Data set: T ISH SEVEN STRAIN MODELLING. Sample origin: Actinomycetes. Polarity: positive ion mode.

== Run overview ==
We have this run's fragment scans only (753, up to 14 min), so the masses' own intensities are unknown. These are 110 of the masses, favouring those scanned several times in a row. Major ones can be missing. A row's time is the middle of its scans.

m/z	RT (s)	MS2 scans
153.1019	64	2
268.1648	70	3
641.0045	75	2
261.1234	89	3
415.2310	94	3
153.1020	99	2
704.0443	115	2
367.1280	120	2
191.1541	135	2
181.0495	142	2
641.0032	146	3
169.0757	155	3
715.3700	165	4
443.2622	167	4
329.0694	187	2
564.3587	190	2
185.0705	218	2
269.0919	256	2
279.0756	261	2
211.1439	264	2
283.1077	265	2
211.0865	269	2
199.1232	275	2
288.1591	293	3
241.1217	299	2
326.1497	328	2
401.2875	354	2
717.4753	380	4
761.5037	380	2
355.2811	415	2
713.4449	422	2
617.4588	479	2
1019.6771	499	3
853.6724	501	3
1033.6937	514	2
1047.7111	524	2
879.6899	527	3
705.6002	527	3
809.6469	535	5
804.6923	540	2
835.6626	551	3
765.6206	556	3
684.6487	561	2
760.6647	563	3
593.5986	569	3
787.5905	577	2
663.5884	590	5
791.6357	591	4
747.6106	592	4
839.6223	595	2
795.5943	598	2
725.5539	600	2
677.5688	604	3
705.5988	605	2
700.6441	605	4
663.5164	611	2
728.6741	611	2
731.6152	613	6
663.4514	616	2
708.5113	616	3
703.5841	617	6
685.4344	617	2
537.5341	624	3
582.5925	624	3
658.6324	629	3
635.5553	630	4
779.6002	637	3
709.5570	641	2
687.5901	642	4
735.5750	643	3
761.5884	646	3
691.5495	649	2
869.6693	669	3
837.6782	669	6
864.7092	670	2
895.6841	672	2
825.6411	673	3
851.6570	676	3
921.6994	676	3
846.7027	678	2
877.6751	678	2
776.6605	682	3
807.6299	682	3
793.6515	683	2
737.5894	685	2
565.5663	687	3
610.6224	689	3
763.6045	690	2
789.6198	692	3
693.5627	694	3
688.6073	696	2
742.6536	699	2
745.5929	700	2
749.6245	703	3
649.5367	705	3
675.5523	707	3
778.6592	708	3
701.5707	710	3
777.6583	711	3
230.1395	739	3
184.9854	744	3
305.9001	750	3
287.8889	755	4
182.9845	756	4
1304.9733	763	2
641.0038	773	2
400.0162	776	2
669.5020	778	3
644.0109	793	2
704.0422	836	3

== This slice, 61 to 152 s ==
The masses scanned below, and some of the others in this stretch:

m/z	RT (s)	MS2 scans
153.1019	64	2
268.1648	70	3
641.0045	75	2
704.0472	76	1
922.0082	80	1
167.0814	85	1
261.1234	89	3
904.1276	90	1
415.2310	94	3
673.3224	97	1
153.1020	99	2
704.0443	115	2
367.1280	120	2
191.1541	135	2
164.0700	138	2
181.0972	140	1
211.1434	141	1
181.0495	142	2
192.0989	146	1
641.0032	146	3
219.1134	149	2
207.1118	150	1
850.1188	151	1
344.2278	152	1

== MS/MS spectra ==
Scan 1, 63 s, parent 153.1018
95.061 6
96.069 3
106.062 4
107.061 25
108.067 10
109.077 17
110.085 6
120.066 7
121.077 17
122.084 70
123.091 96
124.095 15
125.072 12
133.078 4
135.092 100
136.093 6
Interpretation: C8H13N2O+; most likely C8H12N2O as [M+H]+. No structure assigned. Confidence 0.94.

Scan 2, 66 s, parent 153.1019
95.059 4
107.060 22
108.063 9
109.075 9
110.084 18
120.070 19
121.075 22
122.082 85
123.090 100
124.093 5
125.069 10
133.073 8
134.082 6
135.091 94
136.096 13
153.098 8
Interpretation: Neutral losses: H2O to 135.091, CH4O to 121.075, C2H6O to 107.060. C8H13N2O+; most likely C8H12N2O as [M+H]+. No structure assigned. Confidence 0.90. Likely class: Diazines.
Ranked candidates for C8H12N2O [M+H]+: 2-(3,6-dimethylpyrazin-2-yl)ethanol, Cc1cnc(C)c(CCO)n1, p=0.14; CCc1cncc(CCO)n1 (in silico), p=0.04; Cc1cnc(CCO)c(C)n1 (in silico), p=0.03; CCc1cnc(CCO)cn1 (in silico), p=0.03; other, p=0.76

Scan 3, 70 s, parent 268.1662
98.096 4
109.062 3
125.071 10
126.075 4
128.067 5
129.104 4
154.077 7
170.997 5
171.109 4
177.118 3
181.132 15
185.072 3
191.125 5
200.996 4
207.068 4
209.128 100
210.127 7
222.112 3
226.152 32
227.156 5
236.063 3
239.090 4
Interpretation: C13H22N3O3+; most likely C13H21N3O3 as [M+H]+. No structure assigned. Confidence 0.81. Likely class: Carboxylic acids and derivatives. A better scan would help confirm this.
Ranked candidates for C13H21N3O3 [M+H]+: CC(=O)NCCCCC1NC(=O)C2CCCN2C1=O (in silico), p=0.17; other, p=0.83

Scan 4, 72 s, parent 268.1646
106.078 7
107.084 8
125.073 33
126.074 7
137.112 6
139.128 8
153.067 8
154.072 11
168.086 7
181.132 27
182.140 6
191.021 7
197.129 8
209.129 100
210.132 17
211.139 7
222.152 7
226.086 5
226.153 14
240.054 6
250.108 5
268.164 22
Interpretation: Neutral losses: C2H2O to 226.153. C13H22N3O3+; most likely C13H21N3O3 as [M+H]+. No structure assigned. A better scan would help confirm this. Confidence 0.91.

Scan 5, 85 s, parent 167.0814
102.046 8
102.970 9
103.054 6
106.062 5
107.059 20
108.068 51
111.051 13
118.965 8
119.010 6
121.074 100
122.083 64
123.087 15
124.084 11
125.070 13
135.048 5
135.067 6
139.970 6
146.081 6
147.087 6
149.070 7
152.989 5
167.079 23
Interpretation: Neutral losses: C2H2O to 125.070, C2H4O2 to 107.059. Low-mass fragments fit 103.054 C8H7+.

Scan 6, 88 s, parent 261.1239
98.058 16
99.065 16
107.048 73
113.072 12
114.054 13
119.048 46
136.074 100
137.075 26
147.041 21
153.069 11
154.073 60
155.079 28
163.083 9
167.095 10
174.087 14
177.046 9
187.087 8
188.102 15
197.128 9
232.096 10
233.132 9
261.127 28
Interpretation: Tentatively cyclo(tyrosyl-prolyl), O=C1NC(Cc2ccc(O)cc2)C(=O)N2CCCC12 or a related isomer (C14H16N2O3, [M+H]+). Confidence 0.58. Likely class: Carboxylic acids and derivatives.

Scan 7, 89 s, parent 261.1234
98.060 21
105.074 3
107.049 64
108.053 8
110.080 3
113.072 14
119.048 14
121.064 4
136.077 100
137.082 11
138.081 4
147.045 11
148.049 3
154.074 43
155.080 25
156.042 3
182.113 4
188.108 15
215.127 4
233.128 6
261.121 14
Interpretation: Formula C14H16N2O3, ion [M+H]+. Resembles cyclo(tyrosyl-prolyl) (O=C1C(Cc2ccc(O)cc2)N=C(O)C2CCCN12) but not peak for peak; possibly an isomer. Compound class: Organic acids and derivatives > Carboxylic acids and derivatives.

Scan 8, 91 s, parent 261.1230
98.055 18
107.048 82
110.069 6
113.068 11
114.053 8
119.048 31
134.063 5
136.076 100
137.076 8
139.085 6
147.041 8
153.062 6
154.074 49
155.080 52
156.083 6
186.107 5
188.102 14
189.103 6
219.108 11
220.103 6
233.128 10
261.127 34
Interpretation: Neutral losses: CO to 233.128. [M+H]+ of C14H16N2O3; probably cyclo(tyrosyl-prolyl), O=C1NC(Cc2ccc(O)cc2)C(=O)N2CCCC12 or a near isomer. Confidence 0.84. Likely class: Carboxylic acids and derivatives.

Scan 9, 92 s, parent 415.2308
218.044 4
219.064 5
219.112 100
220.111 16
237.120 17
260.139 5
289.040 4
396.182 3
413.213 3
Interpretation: Best ion formula, uncertain: C20H32N4NaO4+. Confidence 0.64.

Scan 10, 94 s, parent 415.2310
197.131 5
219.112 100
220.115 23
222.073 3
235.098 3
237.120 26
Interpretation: Best ion formula, uncertain: C20H32N4NaO4+. Confidence 0.64.

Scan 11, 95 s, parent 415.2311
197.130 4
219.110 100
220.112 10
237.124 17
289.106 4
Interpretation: Best ion formula, uncertain: C20H32N4NaO4+. Confidence 0.64.

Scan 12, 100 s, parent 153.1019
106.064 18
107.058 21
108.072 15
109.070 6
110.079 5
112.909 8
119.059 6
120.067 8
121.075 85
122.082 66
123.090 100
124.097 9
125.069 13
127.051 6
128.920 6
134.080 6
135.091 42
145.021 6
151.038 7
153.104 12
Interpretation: Neutral losses: H2O to 135.091, CH2O to 123.090, CH4O to 121.075. C8H13N2O+; most likely C8H12N2O as [M+H]+. No structure assigned. A better scan would help confirm this. Confidence 0.91.
Ranked candidates for C8H12N2O [M+H]+: 2-(3,6-dimethylpyrazin-2-yl)ethanol, Cc1cnc(C)c(CCO)n1, p=0.12; Cc1cnc(CCO)c(C)n1 (in silico), p=0.03; other, p=0.85

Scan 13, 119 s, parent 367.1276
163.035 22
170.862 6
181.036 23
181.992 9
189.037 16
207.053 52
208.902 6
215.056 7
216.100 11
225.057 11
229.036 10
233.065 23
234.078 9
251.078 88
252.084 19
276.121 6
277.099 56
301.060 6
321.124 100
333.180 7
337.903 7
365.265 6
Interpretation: Tentative formulas, best first: C12H23N4O7S+, score 0.15.

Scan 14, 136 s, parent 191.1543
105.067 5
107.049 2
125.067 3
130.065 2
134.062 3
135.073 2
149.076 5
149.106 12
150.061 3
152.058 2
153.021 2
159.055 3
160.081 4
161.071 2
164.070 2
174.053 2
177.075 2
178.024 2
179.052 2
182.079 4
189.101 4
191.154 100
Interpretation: Neutral losses: C3H6 to 149.106. Best ion formula, uncertain: C12H19N2+.

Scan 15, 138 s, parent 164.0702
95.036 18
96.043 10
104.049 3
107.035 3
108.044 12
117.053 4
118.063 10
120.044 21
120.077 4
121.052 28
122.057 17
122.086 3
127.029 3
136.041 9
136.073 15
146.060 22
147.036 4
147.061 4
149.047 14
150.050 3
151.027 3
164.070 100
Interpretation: C9H10NO2+; most likely C9H9NO2 as [M+H]+. No structure assigned. Confidence 0.91.
Ranked candidates for C9H9NO2 [M+H]+: 3,4-dihydro-2H-quinolizine-1,6-dione, O=C1CCCn2c1cccc2=O, p=0.18; 3-hydroxy-5-methyl-5,6-dihydrocyclopenta[b]pyridin-7-one, CC1CC(=O)c2ncc(O)cc21, p=0.14; other, p=0.68

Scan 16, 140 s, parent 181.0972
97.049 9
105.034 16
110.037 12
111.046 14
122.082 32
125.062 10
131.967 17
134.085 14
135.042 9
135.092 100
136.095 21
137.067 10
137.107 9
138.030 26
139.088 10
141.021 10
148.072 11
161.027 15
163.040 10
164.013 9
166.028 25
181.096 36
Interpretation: Neutral losses: CH2O2 to 135.092. Best ion formula, uncertain: C9H13N2O2+.

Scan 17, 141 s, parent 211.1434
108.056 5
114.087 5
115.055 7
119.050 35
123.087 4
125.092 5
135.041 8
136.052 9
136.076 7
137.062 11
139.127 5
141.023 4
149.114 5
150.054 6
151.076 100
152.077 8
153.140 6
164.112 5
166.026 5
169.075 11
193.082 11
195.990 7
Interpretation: C11H19N2O2+; most likely C11H18N2O2 as [M+H]+. No structure assigned. Confidence 0.82.

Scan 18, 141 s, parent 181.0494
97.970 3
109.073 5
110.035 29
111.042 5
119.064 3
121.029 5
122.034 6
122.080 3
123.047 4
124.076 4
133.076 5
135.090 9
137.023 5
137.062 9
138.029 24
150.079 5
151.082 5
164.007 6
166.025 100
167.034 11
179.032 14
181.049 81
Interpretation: C9H9O4+; most likely C9H8O4 as [M+H]+. No structure assigned. Confidence 0.86.

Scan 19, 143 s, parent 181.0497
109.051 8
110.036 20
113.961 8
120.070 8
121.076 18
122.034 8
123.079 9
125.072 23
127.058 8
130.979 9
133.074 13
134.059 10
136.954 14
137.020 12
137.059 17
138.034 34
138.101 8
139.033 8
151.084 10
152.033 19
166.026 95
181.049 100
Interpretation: Neutral losses: CO2 to 137.059. C9H9O4+; most likely C9H8O4 as [M+H]+. No structure assigned.

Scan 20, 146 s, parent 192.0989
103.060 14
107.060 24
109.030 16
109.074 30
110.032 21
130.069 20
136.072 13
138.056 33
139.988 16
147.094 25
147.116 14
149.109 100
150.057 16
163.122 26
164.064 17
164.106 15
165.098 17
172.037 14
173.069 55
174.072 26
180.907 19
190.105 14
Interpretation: Not annotated.

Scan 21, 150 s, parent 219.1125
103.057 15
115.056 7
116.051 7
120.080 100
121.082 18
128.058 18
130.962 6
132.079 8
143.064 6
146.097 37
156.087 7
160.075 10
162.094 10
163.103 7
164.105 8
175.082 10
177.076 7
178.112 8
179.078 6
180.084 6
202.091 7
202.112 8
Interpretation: C12H15N2O2+; most likely C12H14N2O2 as [M+H]+. No structure assigned. Confidence 0.83.

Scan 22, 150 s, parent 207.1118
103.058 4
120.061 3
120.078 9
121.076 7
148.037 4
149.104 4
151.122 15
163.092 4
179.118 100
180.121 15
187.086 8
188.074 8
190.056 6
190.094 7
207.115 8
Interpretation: Best ion formula, uncertain: C11H15N2O2+. Confidence 0.60.

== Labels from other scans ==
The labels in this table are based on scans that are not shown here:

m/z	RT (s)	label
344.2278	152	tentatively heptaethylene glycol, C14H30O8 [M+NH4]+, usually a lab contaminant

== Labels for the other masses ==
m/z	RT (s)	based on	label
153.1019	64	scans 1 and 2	probably C8H12N2O [M+H]+
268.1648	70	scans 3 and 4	probably C13H21N3O3 [M+H]+
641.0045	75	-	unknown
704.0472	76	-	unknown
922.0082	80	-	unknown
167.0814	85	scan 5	unknown
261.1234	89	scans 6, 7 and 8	likely cyclo(tyrosyl-prolyl) or an isomer, C14H16N2O3 [M+H]+
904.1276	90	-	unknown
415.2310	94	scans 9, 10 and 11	tentatively C20H32N4NaO4+
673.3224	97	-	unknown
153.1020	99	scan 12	probably C8H12N2O [M+H]+
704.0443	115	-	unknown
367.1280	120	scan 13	unknown
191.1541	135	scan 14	tentatively C12H19N2+
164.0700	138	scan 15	probably C9H9NO2 [M+H]+
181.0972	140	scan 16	tentatively C9H13N2O2+
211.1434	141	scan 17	probably C11H18N2O2 [M+H]+
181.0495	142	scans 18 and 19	probably C9H8O4 [M+H]+
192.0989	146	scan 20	unknown
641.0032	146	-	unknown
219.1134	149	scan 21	probably C12H14N2O2 [M+H]+
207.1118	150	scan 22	tentatively C11H15N2O2+
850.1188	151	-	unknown